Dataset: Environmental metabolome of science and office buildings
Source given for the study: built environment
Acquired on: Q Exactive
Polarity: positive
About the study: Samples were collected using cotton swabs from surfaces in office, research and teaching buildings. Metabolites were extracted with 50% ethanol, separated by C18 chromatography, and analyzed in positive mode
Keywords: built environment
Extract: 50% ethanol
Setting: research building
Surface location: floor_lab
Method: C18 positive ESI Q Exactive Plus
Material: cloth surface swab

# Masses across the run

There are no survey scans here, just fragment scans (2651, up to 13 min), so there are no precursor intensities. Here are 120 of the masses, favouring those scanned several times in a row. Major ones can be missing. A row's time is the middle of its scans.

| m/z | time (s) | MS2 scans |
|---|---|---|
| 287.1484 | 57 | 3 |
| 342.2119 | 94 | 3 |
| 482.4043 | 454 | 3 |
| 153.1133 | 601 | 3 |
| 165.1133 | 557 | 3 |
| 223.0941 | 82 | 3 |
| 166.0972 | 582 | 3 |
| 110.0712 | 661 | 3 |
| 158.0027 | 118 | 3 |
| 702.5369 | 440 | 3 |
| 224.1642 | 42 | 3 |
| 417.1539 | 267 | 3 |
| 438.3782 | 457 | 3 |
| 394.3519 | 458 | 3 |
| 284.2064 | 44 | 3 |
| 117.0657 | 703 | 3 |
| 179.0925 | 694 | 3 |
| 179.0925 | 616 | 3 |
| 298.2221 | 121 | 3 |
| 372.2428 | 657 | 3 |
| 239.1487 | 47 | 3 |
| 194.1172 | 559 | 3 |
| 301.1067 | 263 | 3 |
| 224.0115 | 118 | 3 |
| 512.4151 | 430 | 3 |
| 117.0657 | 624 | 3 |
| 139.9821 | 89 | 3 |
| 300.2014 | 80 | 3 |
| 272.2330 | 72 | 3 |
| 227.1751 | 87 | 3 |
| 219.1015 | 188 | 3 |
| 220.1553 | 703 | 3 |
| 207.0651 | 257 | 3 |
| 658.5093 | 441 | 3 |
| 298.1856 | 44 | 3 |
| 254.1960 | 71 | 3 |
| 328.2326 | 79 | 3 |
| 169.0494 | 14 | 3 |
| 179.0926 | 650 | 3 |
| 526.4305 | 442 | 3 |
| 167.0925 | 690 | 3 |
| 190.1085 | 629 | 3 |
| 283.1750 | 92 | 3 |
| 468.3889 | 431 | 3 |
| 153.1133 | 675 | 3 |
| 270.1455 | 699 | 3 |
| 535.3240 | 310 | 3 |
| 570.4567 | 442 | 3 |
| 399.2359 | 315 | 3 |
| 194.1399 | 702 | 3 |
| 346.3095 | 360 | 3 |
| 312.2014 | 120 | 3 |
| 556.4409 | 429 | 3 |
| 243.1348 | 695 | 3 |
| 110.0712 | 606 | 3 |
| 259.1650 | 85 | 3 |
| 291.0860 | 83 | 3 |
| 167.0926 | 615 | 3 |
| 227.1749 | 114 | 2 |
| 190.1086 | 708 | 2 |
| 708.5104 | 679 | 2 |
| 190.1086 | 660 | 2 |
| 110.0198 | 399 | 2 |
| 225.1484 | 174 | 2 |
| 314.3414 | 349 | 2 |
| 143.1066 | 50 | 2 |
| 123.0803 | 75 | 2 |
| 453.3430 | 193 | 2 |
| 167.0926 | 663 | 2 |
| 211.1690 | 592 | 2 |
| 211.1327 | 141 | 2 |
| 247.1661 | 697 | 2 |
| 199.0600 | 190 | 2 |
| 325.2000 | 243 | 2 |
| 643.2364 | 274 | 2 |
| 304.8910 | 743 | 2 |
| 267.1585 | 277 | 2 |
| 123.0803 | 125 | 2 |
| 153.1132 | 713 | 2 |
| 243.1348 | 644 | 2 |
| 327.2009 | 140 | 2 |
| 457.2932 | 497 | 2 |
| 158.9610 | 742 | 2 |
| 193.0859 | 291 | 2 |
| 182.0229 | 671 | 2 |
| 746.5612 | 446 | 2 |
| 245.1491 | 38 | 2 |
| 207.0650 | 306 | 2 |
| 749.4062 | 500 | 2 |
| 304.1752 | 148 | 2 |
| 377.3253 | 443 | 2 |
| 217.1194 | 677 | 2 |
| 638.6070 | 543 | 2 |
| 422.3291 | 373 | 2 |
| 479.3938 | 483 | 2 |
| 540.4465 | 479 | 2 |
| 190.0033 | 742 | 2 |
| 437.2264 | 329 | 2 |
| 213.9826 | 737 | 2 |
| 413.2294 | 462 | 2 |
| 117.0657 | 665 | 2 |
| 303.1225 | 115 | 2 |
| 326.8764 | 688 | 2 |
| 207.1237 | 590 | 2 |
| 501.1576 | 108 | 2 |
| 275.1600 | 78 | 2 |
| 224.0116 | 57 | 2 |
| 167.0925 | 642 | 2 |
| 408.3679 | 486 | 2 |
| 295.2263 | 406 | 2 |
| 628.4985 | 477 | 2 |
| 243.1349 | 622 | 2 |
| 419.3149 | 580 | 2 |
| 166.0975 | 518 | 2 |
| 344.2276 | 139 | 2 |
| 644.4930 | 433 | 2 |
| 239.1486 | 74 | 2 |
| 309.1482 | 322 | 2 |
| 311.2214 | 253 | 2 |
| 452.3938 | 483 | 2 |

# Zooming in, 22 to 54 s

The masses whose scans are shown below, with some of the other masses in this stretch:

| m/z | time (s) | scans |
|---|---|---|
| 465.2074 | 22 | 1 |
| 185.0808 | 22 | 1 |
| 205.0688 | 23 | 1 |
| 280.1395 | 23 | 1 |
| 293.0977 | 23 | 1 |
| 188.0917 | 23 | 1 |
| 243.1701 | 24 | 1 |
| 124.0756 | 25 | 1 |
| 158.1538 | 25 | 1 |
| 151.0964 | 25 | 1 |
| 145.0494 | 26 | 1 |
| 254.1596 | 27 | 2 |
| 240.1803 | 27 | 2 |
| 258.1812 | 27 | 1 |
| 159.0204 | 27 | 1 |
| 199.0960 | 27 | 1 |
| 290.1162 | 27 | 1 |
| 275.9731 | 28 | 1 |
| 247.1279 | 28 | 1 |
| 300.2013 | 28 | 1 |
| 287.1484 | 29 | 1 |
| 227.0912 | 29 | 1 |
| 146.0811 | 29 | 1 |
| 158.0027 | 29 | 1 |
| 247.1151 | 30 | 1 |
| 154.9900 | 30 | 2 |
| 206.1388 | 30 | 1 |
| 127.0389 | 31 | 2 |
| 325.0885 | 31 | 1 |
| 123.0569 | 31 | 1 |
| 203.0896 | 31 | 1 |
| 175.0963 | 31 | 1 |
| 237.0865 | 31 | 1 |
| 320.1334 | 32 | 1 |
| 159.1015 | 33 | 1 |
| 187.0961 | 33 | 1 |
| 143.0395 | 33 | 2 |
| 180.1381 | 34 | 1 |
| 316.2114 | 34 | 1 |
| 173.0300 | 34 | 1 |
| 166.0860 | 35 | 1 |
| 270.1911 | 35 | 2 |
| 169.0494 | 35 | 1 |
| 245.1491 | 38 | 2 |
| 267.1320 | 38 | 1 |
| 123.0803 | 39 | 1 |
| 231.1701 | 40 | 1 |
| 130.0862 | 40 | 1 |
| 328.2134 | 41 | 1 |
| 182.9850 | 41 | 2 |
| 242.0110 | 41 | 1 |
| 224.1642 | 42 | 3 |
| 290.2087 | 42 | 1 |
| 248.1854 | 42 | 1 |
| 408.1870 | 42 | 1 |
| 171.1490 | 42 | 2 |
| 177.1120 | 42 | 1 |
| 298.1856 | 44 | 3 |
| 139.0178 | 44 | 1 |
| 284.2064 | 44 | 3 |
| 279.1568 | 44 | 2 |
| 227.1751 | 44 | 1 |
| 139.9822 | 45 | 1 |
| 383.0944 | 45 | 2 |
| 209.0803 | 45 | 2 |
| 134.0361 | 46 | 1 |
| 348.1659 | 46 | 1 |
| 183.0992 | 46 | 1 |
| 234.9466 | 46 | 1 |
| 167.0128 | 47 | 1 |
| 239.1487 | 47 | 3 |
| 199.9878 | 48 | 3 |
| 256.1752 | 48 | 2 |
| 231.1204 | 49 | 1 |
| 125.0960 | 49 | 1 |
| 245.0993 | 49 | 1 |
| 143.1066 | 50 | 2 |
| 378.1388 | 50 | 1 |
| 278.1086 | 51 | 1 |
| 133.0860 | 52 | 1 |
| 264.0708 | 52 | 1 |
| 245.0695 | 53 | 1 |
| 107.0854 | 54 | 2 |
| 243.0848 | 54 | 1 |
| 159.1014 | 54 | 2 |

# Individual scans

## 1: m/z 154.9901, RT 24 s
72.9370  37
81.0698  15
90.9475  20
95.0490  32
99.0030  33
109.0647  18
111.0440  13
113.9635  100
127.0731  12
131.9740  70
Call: Probably not a sample metabolite as such: iron adduct ion, FeC4H7N2O+. (p = 0.96)

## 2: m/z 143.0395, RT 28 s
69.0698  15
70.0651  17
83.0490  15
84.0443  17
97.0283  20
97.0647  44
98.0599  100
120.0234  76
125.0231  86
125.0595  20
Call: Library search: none. Formula: undetermined. Fragments with one fitting formula: 98.0599 C5H8NO+, 97.0647 C6H9O+, 84.0443 C4H6NO+, 83.0490 C5H7O+, 70.0651 C4H8N+, 69.0698 C5H9+.

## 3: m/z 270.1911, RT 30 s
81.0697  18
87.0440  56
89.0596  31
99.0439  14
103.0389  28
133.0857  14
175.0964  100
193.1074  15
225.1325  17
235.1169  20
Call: Ion formula probably C11H28NO6+. This spectrum alone may not be enough to confirm it. (p = 0.72).
Chance of each structure for C11H24O6 [M+NH4]+: 38% 2,5,8,11,14-Pentaoxahexadecan-16-ol, COCCOCCOCCOCCOCCO; 62% not listed
Peaks: 81.0697 = C6H9+; 87.0440 = C4H7O2+; 89.0596 = C4H9O2+; 99.0439 = C5H7O2+; 103.0389 = C4H7O3+; 133.0857 = C6H13O3+; 175.0964 = C8H15O4+; 193.1074 = C8H17O5+; 225.1325 = C9H21O6+

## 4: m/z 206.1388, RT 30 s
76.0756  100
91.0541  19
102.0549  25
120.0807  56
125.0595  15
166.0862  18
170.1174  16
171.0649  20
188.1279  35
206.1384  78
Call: Likely Dexpanthenol, CC(C)(CO)C(O)C(=O)NCCCO (C9H19NO4, [M+H]+). (p = 0.80).
Chance of each structure for C9H19NO4 [M+H]+: 80% Dexpanthenol, CC(C)(CO)C(O)C(=O)NCCCO; 20% not listed
Peaks: 76.0756 = C3H10NO+; 91.0541 = C7H7+; 102.0549 = C4H8NO2+ (piece *C(=O)NCCCO); 120.0807 = C8H10N+; 125.0595 = C7H9O2+; 170.1174 = C9H16NO2+; 188.1279 = C9H18NO3+; 206.1384 = precursor

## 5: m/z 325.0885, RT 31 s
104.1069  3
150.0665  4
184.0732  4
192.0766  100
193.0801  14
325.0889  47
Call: Composition C13H18NaO8+; not identified further. Another ion of the same compound would help confirm this.

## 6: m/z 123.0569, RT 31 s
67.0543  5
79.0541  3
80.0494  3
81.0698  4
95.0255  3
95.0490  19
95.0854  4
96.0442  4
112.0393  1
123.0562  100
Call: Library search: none. Formula: undetermined. Losses from the precursor: C2H4 to 95.0255. Fragments with one fitting formula: 96.0442 C5H6NO+, 95.0490 C6H7O+, 80.0494 C5H6N+, 79.0541 C6H7+, 67.0543 C5H7+.

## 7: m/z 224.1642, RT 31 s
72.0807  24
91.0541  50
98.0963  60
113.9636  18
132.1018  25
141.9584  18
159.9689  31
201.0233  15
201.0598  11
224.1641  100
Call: Ion formula probably C13H22NO2+. (p = 0.63).
Peaks: 72.0807 = C4H10N+; 91.0541 = C7H7+; 98.0963 = C6H12N+; 132.1018 = C6H14NO2+; 224.1641 = precursor

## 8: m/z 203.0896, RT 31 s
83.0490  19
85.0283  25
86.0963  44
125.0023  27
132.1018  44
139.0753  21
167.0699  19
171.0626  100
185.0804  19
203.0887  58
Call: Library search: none. Formula: undetermined. Losses from the precursor: CH4O to 171.0626. Fragments with one fitting formula: 139.0753 C8H11O2+, 85.0283 C4H5O2+, 83.0490 C5H7O+.

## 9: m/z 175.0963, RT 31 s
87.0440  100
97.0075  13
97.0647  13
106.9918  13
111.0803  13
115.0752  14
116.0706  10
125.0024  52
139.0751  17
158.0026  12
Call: Ion C8H15O4+, likely [M+H]+ of C8H14O4; structure open. (p = 0.83).
Peaks: 87.0440 = C4H7O2+; 97.0647 = C6H9O+; 111.0803 = C7H11O+; 115.0752 = C6H11O2+; 139.0751 = C8H11O2+

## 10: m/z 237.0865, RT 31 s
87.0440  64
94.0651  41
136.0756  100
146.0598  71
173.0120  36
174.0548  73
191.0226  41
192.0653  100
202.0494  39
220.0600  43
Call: Likely Formylkynurenine, NC(CC(=O)c1ccccc1NC=O)C(=O)O (C11H12N2O4, [M+H]+). (p = 0.86). Likely class: Organooxygen compounds.
Chance of each structure for C11H12N2O4 [M+H]+: 86% Formylkynurenine, NC(CC(=O)c1ccccc1NC=O)C(=O)O; 14% not listed
Peaks: 87.0440 = C4H7O2+; 94.0651 = C6H8N+; 136.0756 = C8H10NO+; 146.0598 = C9H8NO+; 174.0548 = C10H8NO2+; 192.0653 = C10H10NO3+; 202.0494 = C11H8NO3+; 220.0600 = C11H10NO4+

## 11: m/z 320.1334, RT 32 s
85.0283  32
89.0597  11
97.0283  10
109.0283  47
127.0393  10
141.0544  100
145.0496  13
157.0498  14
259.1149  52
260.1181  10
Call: Ion C13H22NO8+, likely [M+NH4]+ of C13H18O8; structure open. (p = 0.98).
Peaks: 85.0283 = C4H5O2+; 89.0597 = C4H9O2+; 97.0283 = C5H5O2+; 109.0283 = C6H5O2+; 127.0393 = C6H7O3+; 141.0544 = C7H9O3+; 145.0496 = C6H9O4+; 157.0498 = C7H9O4+

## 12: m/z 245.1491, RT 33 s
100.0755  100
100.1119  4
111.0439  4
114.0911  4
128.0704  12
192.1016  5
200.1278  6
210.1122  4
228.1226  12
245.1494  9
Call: Ion C11H21N2O4+, likely [M+H]+ of C11H20N2O4; structure open. (p = 0.77).
Peaks: 100.0755 = C5H10NO+; 111.0439 = C6H7O2+; 128.0704 = C6H10NO2+; 192.1016 = C11H14NO2+; 200.1278 = C10H18NO3+; 228.1226 = C11H18NO4+; 245.1494 = precursor

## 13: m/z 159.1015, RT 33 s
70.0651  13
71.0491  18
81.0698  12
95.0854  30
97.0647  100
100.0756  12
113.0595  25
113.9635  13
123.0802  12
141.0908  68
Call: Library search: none. Formula: undetermined. Losses from the precursor: H2O to 141.0908, 2 H2O to 123.0802, C2H6O to 113.0595, CH2O2 + H2O to 95.0854. Fragments with one fitting formula: 141.0908 C8H13O2+, 113.0595 C6H9O2+, 100.0756 C5H10NO+, 97.0647 C6H9O+, 95.0854 C7H11+, 81.0698 C6H9+, 71.0491 C4H7O+.

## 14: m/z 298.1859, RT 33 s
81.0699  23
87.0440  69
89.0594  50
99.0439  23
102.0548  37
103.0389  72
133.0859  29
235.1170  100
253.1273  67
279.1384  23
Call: Composition C12H28NO7+; not identified further. A better scan would help confirm this. (p = 0.96).
Peaks: 81.0699 = C6H9+; 87.0440 = C4H7O2+; 89.0594 = C4H9O2+; 99.0439 = C5H7O2+; 103.0389 = C4H7O3+; 133.0859 = C6H13O3+; 235.1170 = C10H19O6+; 253.1273 = C10H21O7+

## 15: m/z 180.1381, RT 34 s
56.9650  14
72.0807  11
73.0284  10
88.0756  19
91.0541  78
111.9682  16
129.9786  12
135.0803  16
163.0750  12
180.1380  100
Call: Ion C11H18NO+, likely [M]+ of C11H18NO; structure open. (p = 0.77).
Chance of each structure for C11H18NO [M]+: 50% benzyl-(2-hydroxyethyl)-dimethylazanium, C[N+](C)(CCO)Cc1ccccc1; 50% not listed
Peaks: 72.0807 = C4H10N+; 88.0756 = C4H10NO+; 91.0541 = C7H7+; 135.0803 = C9H11O+; 180.1380 = precursor

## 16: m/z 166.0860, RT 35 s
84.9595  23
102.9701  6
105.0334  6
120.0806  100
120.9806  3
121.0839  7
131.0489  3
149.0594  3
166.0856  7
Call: Composition C9H12NO2+; not identified further. (p = 1.00).
Peaks: 105.0334 = C7H5O+; 120.0806 = C8H10N+; 166.0856 = precursor

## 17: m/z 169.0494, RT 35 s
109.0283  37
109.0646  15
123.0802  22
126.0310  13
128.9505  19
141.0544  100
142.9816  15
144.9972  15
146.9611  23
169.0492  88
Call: Ion C8H9O4+, likely [M+H]+ of C8H8O4; structure open. (p = 0.96).
Chance of each structure for C8H8O4 [M+H]+: 18% 2,6-Dimethoxyquinone, COC1=CC(=O)C=C(OC)C1=O; 14% 2,5-Dimethoxy-1,4-benzoquinone, COC1=CC(=O)C(OC)=CC1=O; 5% 4,5-dimethoxycyclohexa-3,5-diene-1,2-dione, COC1=CC(=O)C(=O)C=C1OC; 4% 3,5-dimethoxycyclohexa-3,5-diene-1,2-dione, COC1=CC(=O)C(=O)C(OC)=C1; 59% not listed
Peaks: 109.0283 = C6H5O2+; 126.0310 = C6H6O3+•; 141.0544 = C7H9O3+; 169.0492 = precursor

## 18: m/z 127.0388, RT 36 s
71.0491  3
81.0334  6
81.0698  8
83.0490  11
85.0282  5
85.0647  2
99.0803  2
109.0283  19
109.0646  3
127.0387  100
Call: Composition C6H7O3+; not identified further. (p = 1.00).
Peaks: 71.0491 = C4H7O+; 81.0334 = C5H5O+; 83.0490 = C5H7O+; 85.0282 = C4H5O2+; 109.0283 = C6H5O2+; 127.0387 = precursor

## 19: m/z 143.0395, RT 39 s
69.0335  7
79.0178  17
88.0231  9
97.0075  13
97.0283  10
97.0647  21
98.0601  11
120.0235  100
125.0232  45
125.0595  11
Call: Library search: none. Formula: undetermined. Fragments with one fitting formula: 98.0601 C5H8NO+, 97.0647 C6H9O+, 69.0335 C4H5O+.

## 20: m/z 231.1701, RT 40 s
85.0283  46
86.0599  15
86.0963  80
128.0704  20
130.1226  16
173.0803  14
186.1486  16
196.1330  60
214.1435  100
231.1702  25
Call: Composition C11H23N2O3+; not identified further. (p = 1.00). Likely class: Fatty Acyls.
Chance of each structure for C11H22N2O3 [M+H]+: 14% NC(=O)CCCCC(=O)NCCCCCO (in silico); 86% not listed
Peaks: 85.0283 = C4H5O2+; 86.0599 = C4H8NO+; 86.0963 = C5H12N+; 128.0704 = C6H10NO2+; 130.1226 = C7H16NO+; 186.1486 = C10H20NO2+; 196.1330 = C11H18NO2+; 214.1435 = C11H20NO3+; 231.1702 = precursor

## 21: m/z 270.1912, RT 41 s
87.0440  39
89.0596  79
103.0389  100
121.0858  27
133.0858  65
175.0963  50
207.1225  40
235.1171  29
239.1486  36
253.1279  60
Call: Ion formula probably C11H28NO6+. Another ion of the same compound would help confirm this. (p = 0.77).
Peaks: 87.0440 = C4H7O2+; 89.0596 = C4H9O2+; 103.0389 = C4H7O3+; 121.0858 = C5H13O3+; 133.0858 = C6H13O3+; 175.0963 = C8H15O4+; 207.1225 = C9H19O5+; 239.1486 = C10H23O6+

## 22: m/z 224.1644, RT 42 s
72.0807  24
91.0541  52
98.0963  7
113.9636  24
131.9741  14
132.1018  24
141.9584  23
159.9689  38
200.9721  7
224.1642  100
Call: Ion formula probably C13H22NO2+.

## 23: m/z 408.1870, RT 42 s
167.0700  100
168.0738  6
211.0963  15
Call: [M+NH4]+ of C17H26O10; a weak lead is COc1cc(CC(O)CO)cc(OC)c1OC1OC(CO)C(O)C(O)C1O or something close to it. (p = 0.52).
Peaks: 167.0700 = C9H11O3+; 211.0963 = C11H15O4+

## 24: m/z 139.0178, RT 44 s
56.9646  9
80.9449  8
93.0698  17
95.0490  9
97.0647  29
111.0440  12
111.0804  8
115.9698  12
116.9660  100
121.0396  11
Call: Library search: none. Formula: undetermined.

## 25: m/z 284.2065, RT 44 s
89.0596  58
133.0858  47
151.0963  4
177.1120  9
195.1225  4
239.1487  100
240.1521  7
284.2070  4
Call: Tentatively 3,6,9,12,15-Pentaoxaheptadecan-1-ol, CCOCCOCCOCCOCCOCCO (C12H26O6, [M+NH4]+). (p = 0.55).
Chance of each structure for C12H26O6 [M+NH4]+: 55% 3,6,9,12,15-Pentaoxaheptadecan-1-ol, CCOCCOCCOCCOCCOCCO; 45% not listed
Peaks: 89.0596 = C4H9O2+; 133.0858 = C6H13O3+; 151.0963 = C6H15O4+; 239.1487 = C10H23O6+; 284.2070 = precursor

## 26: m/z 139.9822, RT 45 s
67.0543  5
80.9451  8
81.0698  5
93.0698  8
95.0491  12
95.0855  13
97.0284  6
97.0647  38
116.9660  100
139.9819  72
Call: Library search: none. Formula: undetermined.

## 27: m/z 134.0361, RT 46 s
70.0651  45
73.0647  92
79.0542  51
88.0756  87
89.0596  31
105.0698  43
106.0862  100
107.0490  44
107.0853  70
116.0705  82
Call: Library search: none. Formula: undetermined. Fragments with one fitting formula: 73.0647 C4H9O+, 70.0651 C4H8N+.

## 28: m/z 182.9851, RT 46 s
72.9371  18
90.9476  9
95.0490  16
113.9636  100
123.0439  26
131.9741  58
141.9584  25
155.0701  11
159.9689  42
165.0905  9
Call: Probably not a sample metabolite as such: iron adduct ion, FeC5H7N2O2+. (p = 0.88)

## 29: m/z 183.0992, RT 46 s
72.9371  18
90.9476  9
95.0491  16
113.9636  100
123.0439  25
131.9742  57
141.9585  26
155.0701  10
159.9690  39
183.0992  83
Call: Ion formula probably C6H11N6O+. A better scan would help confirm this. Much of the strong signal is not assigned to this ion.

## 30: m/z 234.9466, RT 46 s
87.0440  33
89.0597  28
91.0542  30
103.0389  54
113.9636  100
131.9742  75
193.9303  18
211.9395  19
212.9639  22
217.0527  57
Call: Probably not a sample metabolite as such: iron adduct ion, FeC4H7N2O4S+. (p = 0.63)

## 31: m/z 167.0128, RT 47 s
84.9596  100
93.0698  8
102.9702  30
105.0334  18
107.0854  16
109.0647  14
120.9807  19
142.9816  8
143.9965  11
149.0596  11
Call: Reads as inorganic or metal-containing ion. A better scan would help confirm this. (p = 0.78)

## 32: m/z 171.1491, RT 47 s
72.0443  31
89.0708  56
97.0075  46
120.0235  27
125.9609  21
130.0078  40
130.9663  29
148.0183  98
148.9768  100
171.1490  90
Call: Composition C9H19N2O+; not identified further. A better scan would help confirm this. Much of the strong signal is not assigned to this ion.

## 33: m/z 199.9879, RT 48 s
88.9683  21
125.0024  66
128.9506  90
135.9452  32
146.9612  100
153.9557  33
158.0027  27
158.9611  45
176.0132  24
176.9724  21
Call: Probably not a sample metabolite as such: iron adduct ion, FeC5H8N2O3+. (p = 0.95)

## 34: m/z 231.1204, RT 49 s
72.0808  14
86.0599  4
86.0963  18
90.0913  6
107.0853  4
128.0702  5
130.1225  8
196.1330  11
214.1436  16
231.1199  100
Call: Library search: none. Formula: undetermined. Fragments with one fitting formula: 107.0853 C8H11+, 90.0913 C4H12NO+, 86.0963 C5H12N+, 86.0599 C4H8NO+, 72.0808 C4H10N+.

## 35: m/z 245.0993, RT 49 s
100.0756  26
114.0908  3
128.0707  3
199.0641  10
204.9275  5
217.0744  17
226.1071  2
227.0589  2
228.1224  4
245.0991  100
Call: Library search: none. Formula: undetermined. Fragments with one fitting formula: 128.0707 C6H10NO2+, 114.0908 C6H12NO+, 100.0756 C5H10NO+.

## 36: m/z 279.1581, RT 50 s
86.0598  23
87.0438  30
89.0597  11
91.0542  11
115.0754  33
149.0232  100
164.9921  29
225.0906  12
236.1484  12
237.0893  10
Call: Ion formula probably C16H23O4+. (p = 0.73). Likely class: Benzene and substituted derivatives.
Chance of each structure for C16H22O4 [M+H]+: 10% Dibutyl phthalate, CCCCOC(=O)c1ccccc1C(=O)OCCCC; 90% not listed
Peaks: 87.0438 = C4H7O2+; 91.0542 = C7H7+; 115.0754 = C6H11O2+; 149.0232 = C8H5O3+

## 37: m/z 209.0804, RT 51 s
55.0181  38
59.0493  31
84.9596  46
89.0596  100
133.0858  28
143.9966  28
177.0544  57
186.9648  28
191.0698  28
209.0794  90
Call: Ion C11H13O4+, likely [M+H]+ of C11H12O4; structure open. (p = 0.74).
Peaks: 55.0181 = C3H3O+; 59.0493 = C3H7O+; 89.0596 = C4H9O2+; 177.0544 = C10H9O3+; 191.0698 = C11H11O3+; 209.0794 = precursor

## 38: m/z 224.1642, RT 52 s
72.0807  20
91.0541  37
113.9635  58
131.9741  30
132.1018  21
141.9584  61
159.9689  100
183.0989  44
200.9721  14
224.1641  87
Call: Ion formula probably C13H22NO2+. Much of the strong signal is not assigned to this ion.

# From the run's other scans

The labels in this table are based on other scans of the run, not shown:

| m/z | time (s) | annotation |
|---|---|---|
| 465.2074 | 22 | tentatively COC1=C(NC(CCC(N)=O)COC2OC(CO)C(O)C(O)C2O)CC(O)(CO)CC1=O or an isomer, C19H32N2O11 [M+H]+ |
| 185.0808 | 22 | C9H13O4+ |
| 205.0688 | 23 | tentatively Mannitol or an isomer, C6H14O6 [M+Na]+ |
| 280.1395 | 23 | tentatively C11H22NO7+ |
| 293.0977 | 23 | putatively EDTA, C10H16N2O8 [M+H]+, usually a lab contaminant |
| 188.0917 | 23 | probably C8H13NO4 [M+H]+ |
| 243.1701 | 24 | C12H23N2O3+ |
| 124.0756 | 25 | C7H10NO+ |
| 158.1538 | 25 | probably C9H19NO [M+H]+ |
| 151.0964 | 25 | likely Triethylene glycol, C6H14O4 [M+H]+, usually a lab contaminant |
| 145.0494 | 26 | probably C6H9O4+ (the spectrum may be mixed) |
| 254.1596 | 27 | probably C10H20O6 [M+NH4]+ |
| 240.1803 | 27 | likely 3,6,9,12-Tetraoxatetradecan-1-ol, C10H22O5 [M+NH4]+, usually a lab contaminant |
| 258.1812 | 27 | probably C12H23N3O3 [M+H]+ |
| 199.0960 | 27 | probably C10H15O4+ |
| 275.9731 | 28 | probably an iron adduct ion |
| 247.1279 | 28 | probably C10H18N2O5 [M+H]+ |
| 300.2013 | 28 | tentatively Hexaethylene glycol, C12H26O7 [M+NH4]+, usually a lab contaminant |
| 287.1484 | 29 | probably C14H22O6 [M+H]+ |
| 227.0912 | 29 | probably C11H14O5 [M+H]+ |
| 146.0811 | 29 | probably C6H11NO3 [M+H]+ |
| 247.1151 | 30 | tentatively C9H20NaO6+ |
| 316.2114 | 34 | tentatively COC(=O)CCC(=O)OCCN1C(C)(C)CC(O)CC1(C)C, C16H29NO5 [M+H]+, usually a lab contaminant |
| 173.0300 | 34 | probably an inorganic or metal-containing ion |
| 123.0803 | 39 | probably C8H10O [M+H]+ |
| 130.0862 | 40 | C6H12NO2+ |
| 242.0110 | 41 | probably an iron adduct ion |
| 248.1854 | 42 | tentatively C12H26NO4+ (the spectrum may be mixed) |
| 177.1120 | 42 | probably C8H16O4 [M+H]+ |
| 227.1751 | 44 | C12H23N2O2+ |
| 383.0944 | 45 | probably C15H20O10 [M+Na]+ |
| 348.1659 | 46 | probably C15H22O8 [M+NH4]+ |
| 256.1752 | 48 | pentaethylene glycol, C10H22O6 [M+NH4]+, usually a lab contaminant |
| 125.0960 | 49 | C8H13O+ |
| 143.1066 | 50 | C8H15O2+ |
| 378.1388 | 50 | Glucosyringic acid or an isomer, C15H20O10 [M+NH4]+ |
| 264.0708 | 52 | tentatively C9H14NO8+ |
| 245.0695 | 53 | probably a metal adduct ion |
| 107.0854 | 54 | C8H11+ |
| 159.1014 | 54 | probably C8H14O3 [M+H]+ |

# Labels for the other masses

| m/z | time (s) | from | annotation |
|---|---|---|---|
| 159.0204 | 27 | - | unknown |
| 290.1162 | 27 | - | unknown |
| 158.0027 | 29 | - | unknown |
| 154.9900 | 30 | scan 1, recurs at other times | probably an iron adduct ion (perhaps background, or a peak's tail) |
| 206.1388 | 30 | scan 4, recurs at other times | likely Dexpanthenol, C9H19NO4 [M+H]+ (perhaps background, or a peak's tail) |
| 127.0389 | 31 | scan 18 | C6H7O3+ |
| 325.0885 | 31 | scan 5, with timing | probably [M+Na]+ of the molecule that gives 320.1334 (C13H18O8) |
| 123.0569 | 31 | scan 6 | unknown |
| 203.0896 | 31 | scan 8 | unknown |
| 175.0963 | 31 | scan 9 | probably C8H14O4 [M+H]+ |
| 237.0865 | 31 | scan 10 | likely Formylkynurenine, C11H12N2O4 [M+H]+ |
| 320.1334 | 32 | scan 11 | probably C13H18O8 [M+NH4]+ |
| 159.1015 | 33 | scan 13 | unknown |
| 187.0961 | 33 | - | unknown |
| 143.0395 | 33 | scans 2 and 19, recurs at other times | unknown (perhaps background, or a peak's tail) |
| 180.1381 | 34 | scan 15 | probably C11H18NO [M]+ |
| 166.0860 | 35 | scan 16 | C9H12NO2+ |
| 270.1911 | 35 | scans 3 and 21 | tentatively C11H28NO6+ |
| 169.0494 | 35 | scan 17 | probably C8H8O4 [M+H]+ |
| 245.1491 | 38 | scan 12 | probably C11H20N2O4 [M+H]+ |
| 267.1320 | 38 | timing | probably [M+Na]+ of the molecule that gives 245.1491 (C11H20N2O4) |
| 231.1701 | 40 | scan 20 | C11H23N2O3+ |
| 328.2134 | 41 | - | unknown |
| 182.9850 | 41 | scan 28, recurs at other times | probably an iron adduct ion (perhaps background, or a peak's tail) |
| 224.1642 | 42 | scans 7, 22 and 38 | tentatively C13H22NO2+ |
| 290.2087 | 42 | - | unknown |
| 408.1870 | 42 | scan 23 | tentatively COc1cc(CC(O)CO)cc(OC)c1OC1OC(CO)C(O)C(O)C1O or an isomer, C17H26O10 [M+NH4]+ |
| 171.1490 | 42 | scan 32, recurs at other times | probably C9H19N2O+ (the spectrum may be mixed) (perhaps background, or a peak's tail) |
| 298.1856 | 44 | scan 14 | probably C12H28NO7+ |
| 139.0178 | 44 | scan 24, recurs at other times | unknown (perhaps background, or a peak's tail) |
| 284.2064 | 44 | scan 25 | tentatively 3,6,9,12,15-Pentaoxaheptadecan-1-ol, C12H26O6 [M+NH4]+, usually a lab contaminant |
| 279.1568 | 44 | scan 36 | tentatively C16H23O4+ |
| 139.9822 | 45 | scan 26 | unknown |
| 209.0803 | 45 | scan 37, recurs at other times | probably C11H12O4 [M+H]+ (perhaps background, or a peak's tail) |
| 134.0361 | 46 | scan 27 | unknown |
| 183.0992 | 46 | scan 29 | tentatively C6H11N6O+ (the spectrum may be mixed) |
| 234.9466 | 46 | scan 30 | probably an iron adduct ion |
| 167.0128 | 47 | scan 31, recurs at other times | probably an inorganic or metal-containing ion (perhaps background, or a peak's tail) |
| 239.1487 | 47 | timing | probably [M+H]+ of the molecule that gives 256.1752 (pentaethylene glycol), usually a lab contaminant |
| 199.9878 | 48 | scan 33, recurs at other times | probably an iron adduct ion (perhaps background, or a peak's tail) |
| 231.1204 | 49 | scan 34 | unknown |
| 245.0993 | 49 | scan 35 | unknown |
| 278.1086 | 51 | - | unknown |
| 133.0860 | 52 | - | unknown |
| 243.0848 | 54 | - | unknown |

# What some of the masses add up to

- At 32 s, 2 masses probably come from one molecule, C13H18O8: 320.1334 [M+NH4]+ and 325.0885 [M+Na]+.
- At 38 s, 2 masses probably come from one molecule, C11H20N2O4: 245.1491 [M+H]+ and 267.1320 [M+Na]+.
- At 48 s, 2 masses probably come from one molecule, pentaethylene glycol (C10H22O6), usually a lab contaminant: 256.1752 [M+NH4]+ and 239.1487 [M+H]+.